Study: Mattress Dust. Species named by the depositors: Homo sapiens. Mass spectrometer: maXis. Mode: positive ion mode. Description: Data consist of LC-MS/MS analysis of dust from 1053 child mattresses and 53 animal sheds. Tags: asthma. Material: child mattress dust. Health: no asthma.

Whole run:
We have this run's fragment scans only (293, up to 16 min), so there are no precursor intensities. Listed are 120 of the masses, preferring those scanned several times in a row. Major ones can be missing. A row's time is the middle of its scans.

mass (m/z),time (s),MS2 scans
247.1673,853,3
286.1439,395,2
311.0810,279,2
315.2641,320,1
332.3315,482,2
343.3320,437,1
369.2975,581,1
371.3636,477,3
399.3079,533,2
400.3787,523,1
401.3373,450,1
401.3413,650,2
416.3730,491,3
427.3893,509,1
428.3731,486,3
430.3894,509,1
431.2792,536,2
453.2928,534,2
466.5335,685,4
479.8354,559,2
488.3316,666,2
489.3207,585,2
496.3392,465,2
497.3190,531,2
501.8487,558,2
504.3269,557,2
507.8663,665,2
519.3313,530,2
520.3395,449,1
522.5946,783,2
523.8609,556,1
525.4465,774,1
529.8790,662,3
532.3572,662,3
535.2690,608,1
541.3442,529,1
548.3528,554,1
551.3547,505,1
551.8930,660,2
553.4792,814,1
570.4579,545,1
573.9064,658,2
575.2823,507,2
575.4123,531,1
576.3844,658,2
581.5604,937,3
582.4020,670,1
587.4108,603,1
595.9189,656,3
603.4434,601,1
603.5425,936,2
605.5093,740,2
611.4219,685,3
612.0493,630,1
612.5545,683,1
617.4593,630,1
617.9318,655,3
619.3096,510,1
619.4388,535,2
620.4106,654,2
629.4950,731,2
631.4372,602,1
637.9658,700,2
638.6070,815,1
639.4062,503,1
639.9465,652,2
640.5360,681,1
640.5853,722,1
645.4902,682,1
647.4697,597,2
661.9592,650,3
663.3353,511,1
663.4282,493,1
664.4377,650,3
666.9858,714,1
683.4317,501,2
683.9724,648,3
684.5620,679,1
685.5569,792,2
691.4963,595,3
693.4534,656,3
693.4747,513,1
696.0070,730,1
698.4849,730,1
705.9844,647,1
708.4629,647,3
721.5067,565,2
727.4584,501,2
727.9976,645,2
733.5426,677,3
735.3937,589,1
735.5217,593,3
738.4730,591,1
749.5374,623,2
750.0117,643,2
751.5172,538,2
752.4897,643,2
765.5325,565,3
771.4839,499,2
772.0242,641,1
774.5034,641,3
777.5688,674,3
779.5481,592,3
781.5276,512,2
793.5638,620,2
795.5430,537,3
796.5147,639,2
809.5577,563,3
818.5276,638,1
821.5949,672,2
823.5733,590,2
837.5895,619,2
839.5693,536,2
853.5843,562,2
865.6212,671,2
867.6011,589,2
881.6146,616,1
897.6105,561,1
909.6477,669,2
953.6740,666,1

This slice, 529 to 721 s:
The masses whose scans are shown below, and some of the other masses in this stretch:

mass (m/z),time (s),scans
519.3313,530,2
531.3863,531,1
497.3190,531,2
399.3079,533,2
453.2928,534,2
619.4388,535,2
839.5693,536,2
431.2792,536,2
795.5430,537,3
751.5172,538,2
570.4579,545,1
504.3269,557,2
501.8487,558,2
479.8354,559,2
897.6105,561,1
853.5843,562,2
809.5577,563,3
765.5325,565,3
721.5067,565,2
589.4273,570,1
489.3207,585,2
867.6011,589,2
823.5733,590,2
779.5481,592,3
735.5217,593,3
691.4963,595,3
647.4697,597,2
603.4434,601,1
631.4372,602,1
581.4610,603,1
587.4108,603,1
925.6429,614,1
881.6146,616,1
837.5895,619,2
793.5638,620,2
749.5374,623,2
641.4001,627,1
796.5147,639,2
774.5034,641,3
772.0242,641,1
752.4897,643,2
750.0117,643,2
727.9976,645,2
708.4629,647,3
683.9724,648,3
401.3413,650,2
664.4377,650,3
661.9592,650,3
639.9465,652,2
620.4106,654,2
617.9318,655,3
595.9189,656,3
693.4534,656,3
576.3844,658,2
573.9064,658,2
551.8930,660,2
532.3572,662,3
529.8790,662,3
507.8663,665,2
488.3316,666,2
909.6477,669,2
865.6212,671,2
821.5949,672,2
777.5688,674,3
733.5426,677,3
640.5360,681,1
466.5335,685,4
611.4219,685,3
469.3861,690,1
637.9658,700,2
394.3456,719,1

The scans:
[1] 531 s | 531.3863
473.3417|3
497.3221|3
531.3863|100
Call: C27H56NaO8+; most likely C27H56O8 as [M+Na]+. No structure assigned. (p = 0.91) Likely class: Organooxygen compounds. Another ion of the same compound would help confirm this.

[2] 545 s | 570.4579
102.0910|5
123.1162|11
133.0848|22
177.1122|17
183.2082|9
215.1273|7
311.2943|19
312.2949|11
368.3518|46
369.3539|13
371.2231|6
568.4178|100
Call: C29H64NO9+; most likely C29H60O9 as [M+NH4]+. No structure assigned.

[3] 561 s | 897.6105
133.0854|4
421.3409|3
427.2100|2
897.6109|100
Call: C44H90NaO16+; most likely C44H90O16 as [M+Na]+. No structure assigned. Another ion of the same compound would help confirm this. (p = 0.75).
Peak assignments:
m/z 133.0854 C6H13O3+
m/z 897.6109 precursor

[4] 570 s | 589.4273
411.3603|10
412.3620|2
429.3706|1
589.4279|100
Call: C30H62NaO9+; most likely C30H62O9 as [M+Na]+. No structure assigned. (p = 0.88) Likely class: Organooxygen compounds. Another ion of the same compound would help confirm this.

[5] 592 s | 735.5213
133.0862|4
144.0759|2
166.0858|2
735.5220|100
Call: C37H76NaO12+; most likely C37H76O12 as [M+Na]+. No structure assigned. (p = 0.85). Likely class: Organooxygen compounds. Another ion of the same compound would help confirm this.
Peak assignments:
m/z 133.0862 C6H13O3+
m/z 735.5220 precursor

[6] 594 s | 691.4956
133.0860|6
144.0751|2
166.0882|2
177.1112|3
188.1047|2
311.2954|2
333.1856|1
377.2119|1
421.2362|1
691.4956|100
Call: C35H72NaO11+; most likely C35H72O11 as [M+Na]+. No structure assigned. (p = 0.79). Likely class: Organooxygen compounds.
Peak assignments:
m/z 133.0860 C6H13O3+
m/z 311.2954 C20H39O2+
m/z 421.2362 C18H38NaO9+
m/z 691.4956 precursor
Ranked candidates for C35H72O11 [M+Na]+:
45% CCCCCCCCCCCCCCCOCCOCCOCCOCCOCCOCCOCCOCCOCCOCCO
9% CCCCCCCCCCCCCOCCOCCOCCOCCOCCOCCOCCOCCOCCOCCOCC
5% CCCCCCCCCCCCOCC(C)OCC(C)OCC(C)OCCOCCOCCOCCOCCOCCOCCO
41% none of these

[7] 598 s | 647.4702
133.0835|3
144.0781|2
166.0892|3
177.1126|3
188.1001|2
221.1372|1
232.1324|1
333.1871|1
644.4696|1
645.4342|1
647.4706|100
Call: Tentative composition C33H68NaO10+. This scan alone may not settle the call.

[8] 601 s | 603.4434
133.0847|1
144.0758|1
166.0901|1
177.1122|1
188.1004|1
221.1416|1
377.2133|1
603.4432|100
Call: Tentative composition C31H64NaO9+. Another ion of the same compound would help confirm this.

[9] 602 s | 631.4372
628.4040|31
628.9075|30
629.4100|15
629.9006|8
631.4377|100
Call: Tentative composition C32H64NaO10+. Another ion of the same compound would help confirm this.

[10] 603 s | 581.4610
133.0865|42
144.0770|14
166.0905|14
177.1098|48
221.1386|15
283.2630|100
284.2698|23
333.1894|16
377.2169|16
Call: Tentatively CCCCCCCCCCCCCCCOCCOCCOCCOCCOCCOCCOCCOCCO or a related isomer (C31H64O9, [M+H]+). (p = 0.56).
Peak assignments:
m/z 283.2630 C18H35O2+

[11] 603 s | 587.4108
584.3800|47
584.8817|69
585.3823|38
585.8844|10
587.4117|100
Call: Tentative composition C30H60NaO9+. Another ion of the same compound would help confirm this. Some main peaks are unassigned, so the spectrum may be mixed.

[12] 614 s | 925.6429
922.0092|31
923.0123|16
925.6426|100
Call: Composition C46H94NaO16+; not identified further. Another ion of the same compound would help confirm this.

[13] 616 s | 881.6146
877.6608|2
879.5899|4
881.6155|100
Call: Tentative composition C44H90NaO15+. Another ion of the same compound would help confirm this.

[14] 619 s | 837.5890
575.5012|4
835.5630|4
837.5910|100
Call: Tentative composition C42H86NaO14+. Another ion of the same compound would help confirm this.

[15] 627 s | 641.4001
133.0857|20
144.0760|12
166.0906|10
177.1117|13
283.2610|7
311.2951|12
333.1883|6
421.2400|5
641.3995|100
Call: Tentative composition C31H63KNaO9+. Another ion of the same compound would help confirm this. (p = 0.56).
Peak assignments:
m/z 283.2610 C18H35O2+
m/z 311.2951 C20H39O2+
m/z 421.2400 C18H38NaO9+
m/z 641.3995 precursor

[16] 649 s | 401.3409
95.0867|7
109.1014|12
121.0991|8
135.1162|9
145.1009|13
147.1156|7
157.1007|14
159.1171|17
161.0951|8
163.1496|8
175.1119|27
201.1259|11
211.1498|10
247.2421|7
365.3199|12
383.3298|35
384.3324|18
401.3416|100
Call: [M+H]+ of C27H44O2; probably 7-Oxocholesterol, CC(C)CCCC(C)C1CCC2C3C(=O)C=C4CC(O)CCC4(C)C3CCC12C or a near isomer. (p = 0.83). Likely class: Steroids and steroid derivatives.
Peak assignments:
m/z 95.0867 C7H11+
m/z 109.1014 C8H13+
m/z 135.1162 C10H15+
m/z 145.1009 C11H13+
m/z 147.1156 C11H15+
m/z 157.1007 C12H13+
m/z 159.1171 C12H15+
m/z 161.0951 C11H13O+
m/z 163.1496 C12H19+
m/z 175.1119 C12H15O+
m/z 201.1259 C14H17O+
m/z 211.1498 C16H19+
m/z 247.2421 C18H31+
m/z 365.3199 C27H41+
m/z 383.3298 C27H43O+
m/z 401.3416 precursor
Ranked candidates for C27H44O2 [M+H]+:
48% 7-Oxocholesterol, CC(C)CCCC(C)C1CCC2C3C(=O)C=C4CC(O)CCC4(C)C3CCC12C
8% Cholesta-5,7-diene-1,3-diol, CC(C)CCCC(C)C1CCC2C3=CC=C4CC(O)CC(O)C4(C)C3CCC21C
5% CC(C)CCCC(C)C1CCC2C3C(=O)C=C4CCCC(O)C4(C)C3CCC12C
4% CC(C)CCCC(C)C1CCC2C3C(C=O)=C4CC(O)CCC4(C)C3CCC12C
4% CCCCCCCCC1CCC2C3C(=O)C=C4CC(O)CCC4(C)C3CCC12C
31% none of these

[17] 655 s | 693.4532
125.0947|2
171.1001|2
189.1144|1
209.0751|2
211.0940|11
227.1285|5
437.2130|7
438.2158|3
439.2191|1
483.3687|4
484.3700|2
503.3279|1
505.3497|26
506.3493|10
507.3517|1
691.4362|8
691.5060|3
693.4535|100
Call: Tentative composition C37H66NaO10+.
Peak assignments:
m/z 227.1285 C12H19O4+
m/z 437.2130 C21H34NaO8+
m/z 693.4535 precursor

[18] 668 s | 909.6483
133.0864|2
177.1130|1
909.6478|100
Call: Tentative composition C46H94NaO15+. Another ion of the same compound would help confirm this. (p = 0.73).
Peak assignments:
m/z 133.0864 C6H13O3+
m/z 909.6478 precursor

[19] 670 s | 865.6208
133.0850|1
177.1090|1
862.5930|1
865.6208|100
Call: Tentative composition C44H90NaO14+. Another ion of the same compound would help confirm this.

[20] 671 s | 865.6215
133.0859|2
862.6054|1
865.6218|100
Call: Tentative composition C44H90NaO14+. Another ion of the same compound would help confirm this. (p = 0.72).
Peak assignments:
m/z 133.0859 C6H13O3+
m/z 865.6218 precursor

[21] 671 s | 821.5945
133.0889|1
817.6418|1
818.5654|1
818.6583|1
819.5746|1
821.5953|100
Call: Tentative composition C42H86NaO13+. This scan alone may not settle the call.

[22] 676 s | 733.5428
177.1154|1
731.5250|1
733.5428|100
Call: Composition C38H78NaO11+; not identified further. Another ion of the same compound would help confirm this.

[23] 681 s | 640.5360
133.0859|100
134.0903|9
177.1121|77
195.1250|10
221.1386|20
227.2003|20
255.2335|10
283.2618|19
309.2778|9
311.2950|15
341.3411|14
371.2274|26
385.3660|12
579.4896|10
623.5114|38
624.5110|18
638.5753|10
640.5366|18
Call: C34H74NO9+; most likely C34H70O9 as [M+NH4]+. No structure assigned. (p = 0.78).
Peak assignments:
m/z 227.2003 C14H27O2+
m/z 255.2335 C16H31O2+
m/z 283.2618 C18H35O2+
m/z 309.2778 C20H37O2+
m/z 311.2950 C20H39O2+
m/z 341.3411 C22H45O2+
m/z 371.2274 C16H35O9+
m/z 579.4896 C32H67O8+
m/z 623.5114 C34H71O9+
m/z 624.5110 C33H70NO9+
m/z 640.5366 precursor
Ranked candidates for C34H70O9 [M+NH4]+:
52% CCCCCCCCCCCCCCCCCCOCCOCCOCCOCCOCCOCCOCCOCCO
48% none of these

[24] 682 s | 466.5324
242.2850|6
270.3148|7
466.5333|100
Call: Composition C32H68N+; not identified further. (p = 0.93). Likely class: Organonitrogen compounds. This scan alone may not settle the call.
Peak assignments:
m/z 242.2850 C16H36N+
m/z 270.3148 C18H40N+
m/z 466.5333 precursor

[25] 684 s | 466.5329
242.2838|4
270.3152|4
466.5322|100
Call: Composition C32H68N+; not identified further. (p = 0.93). Likely class: Organonitrogen compounds. This scan alone may not settle the call.
Peak assignments:
m/z 242.2838 C16H36N+
m/z 270.3152 C18H40N+
m/z 466.5322 precursor

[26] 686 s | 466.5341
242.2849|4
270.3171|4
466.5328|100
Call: Composition C32H68N+; not identified further. (p = 0.93). Likely class: Organonitrogen compounds. This scan alone may not settle the call.
Peak assignments:
m/z 242.2849 C16H36N+
m/z 270.3171 C18H40N+
m/z 466.5328 precursor

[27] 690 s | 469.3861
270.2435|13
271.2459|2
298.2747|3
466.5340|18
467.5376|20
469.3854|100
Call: Composition C26H54NaO5+; not identified further. Another ion of the same compound would help confirm this.

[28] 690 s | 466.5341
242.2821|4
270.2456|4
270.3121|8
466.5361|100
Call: Tentative composition C32H68N+.

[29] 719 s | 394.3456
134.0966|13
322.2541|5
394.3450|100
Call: [M+H]+ of C28H43N; best candidate, uncertain: DODPA, CC(C)(C)CC(C)(C)c1ccc(Nc2ccc(C(C)(C)CC(C)(C)C)cc2)cc1. (p = 0.57). Likely class: Benzene and substituted derivatives.
Peak assignments:
m/z 134.0966 C9H12N+
m/z 322.2541 C23H32N+
m/z 394.3450 precursor
Ranked candidates for C28H43N [M+H]+:
57% DODPA, CC(C)(C)CC(C)(C)c1ccc(Nc2ccc(C(C)(C)CC(C)(C)C)cc2)cc1
6% CCCCCC(C)(C)c1ccc(Nc2ccc(C(C)(C)CCCCC)cc2)cc1
37% none of these

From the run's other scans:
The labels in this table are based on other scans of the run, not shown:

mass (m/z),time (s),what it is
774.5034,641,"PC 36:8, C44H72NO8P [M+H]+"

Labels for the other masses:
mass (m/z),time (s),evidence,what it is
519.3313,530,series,"probably an ethoxylated polymer, in a series 44.026 Da apart in neutral mass"
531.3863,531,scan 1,probably C27H56O8 [M+Na]+
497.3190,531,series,"probably an ethoxylated polymer, in a series 44.026 Da apart in neutral mass"
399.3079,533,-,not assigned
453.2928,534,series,"probably an ethoxylated polymer, in a series 44.026 Da apart in neutral mass"
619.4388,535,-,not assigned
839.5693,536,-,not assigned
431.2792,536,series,"probably an ethoxylated polymer, in a series 44.026 Da apart in neutral mass"
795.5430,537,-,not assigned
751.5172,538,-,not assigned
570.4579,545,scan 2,probably C29H60O9 [M+NH4]+
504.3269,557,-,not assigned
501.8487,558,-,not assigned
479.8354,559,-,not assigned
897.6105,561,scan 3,probably C44H90O16 [M+Na]+
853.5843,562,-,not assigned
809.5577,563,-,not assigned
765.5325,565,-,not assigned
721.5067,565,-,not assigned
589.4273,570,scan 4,probably C30H62O9 [M+Na]+
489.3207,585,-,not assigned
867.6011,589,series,"probably an ethoxylated polymer, in a series 44.026 Da apart in neutral mass"
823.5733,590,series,"probably an ethoxylated polymer, in a series 44.026 Da apart in neutral mass"
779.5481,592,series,"probably an ethoxylated polymer, in a series 44.026 Da apart in neutral mass"
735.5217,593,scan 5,"probably C37H76O12 [M+Na]+, in a PEG-type series, so probably a contaminant"
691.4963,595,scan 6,"probably C35H72O11 [M+Na]+, in a PEG-type series, so probably a contaminant"
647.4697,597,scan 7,"tentatively C33H68NaO10+, in a PEG-type series, so probably a contaminant"
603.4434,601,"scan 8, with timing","probably [M+Na]+ of the molecule that gives 581.4610 (tentatively CCCCCCCCCCCCCCCOCCOCCOCCOCCOCCOCCOCCOCCO or an isomer), usually a lab contaminant"
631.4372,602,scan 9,tentatively C32H64NaO10+
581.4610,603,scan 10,"tentatively CCCCCCCCCCCCCCCOCCOCCOCCOCCOCCOCCOCCOCCO or an isomer, C31H64O9 [M+H]+, usually a lab contaminant"
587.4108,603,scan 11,tentatively C30H60NaO9+ (the spectrum may be mixed)
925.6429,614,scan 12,probably C46H94NaO16+
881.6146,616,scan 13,tentatively C44H90NaO15+
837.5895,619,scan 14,tentatively C42H86NaO14+
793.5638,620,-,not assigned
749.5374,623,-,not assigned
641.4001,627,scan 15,tentatively C31H63KNaO9+
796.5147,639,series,"probably an ethoxylated polymer, in a series 44.026 Da apart in neutral mass"
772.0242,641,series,"probably an ethoxylated polymer, in a series 44.026 Da apart in neutral mass"
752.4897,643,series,"probably an ethoxylated polymer, in a series 44.026 Da apart in neutral mass"
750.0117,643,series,"probably an ethoxylated polymer, in a series 44.026 Da apart in neutral mass"
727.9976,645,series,"probably an ethoxylated polymer, in a series 44.026 Da apart in neutral mass"
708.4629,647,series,"probably an ethoxylated polymer, in a series 44.026 Da apart in neutral mass"
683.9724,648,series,"probably an ethoxylated polymer, in a series 44.026 Da apart in neutral mass"
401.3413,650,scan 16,"likely 7-Oxocholesterol or an isomer, C27H44O2 [M+H]+"
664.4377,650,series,"probably an ethoxylated polymer, in a series 44.026 Da apart in neutral mass"
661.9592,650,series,"probably an ethoxylated polymer, in a series 44.026 Da apart in neutral mass"
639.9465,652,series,"probably an ethoxylated polymer, in a series 44.026 Da apart in neutral mass"
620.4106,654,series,"probably an ethoxylated polymer, in a series 44.026 Da apart in neutral mass"
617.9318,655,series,"probably an ethoxylated polymer, in a series 44.026 Da apart in neutral mass"
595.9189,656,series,"probably an ethoxylated polymer, in a series 44.026 Da apart in neutral mass"
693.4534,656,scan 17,tentatively C37H66NaO10+
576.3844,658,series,"probably an ethoxylated polymer, in a series 44.026 Da apart in neutral mass"
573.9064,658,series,"probably an ethoxylated polymer, in a series 44.026 Da apart in neutral mass"
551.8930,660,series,"probably an ethoxylated polymer, in a series 44.026 Da apart in neutral mass"
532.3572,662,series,"probably an ethoxylated polymer, in a series 44.026 Da apart in neutral mass"
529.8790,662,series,"probably an ethoxylated polymer, in a series 44.026 Da apart in neutral mass"
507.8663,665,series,"probably an ethoxylated polymer, in a series 44.026 Da apart in neutral mass"
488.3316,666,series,"probably an ethoxylated polymer, in a series 44.026 Da apart in neutral mass"
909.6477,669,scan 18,tentatively C46H94NaO15+
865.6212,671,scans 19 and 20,tentatively C44H90NaO14+
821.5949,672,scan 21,tentatively C42H86NaO13+
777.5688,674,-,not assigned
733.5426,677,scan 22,probably C38H78NaO11+
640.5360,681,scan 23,probably C34H70O9 [M+NH4]+
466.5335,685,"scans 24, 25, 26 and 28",probably C32H68N+
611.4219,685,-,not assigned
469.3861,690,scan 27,probably C26H54NaO5+
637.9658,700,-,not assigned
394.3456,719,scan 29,"tentatively DODPA, C28H43N [M+H]+, usually a lab contaminant"

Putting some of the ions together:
- At 603 s, 2 masses probably come from one molecule, tentatively CCCCCCCCCCCCCCCOCCOCCOCCOCCOCCOCCOCCOCCO or an isomer (C31H64O9), usually a lab contaminant: 581.4610 [M+H]+ and 603.4434 [M+Na]+.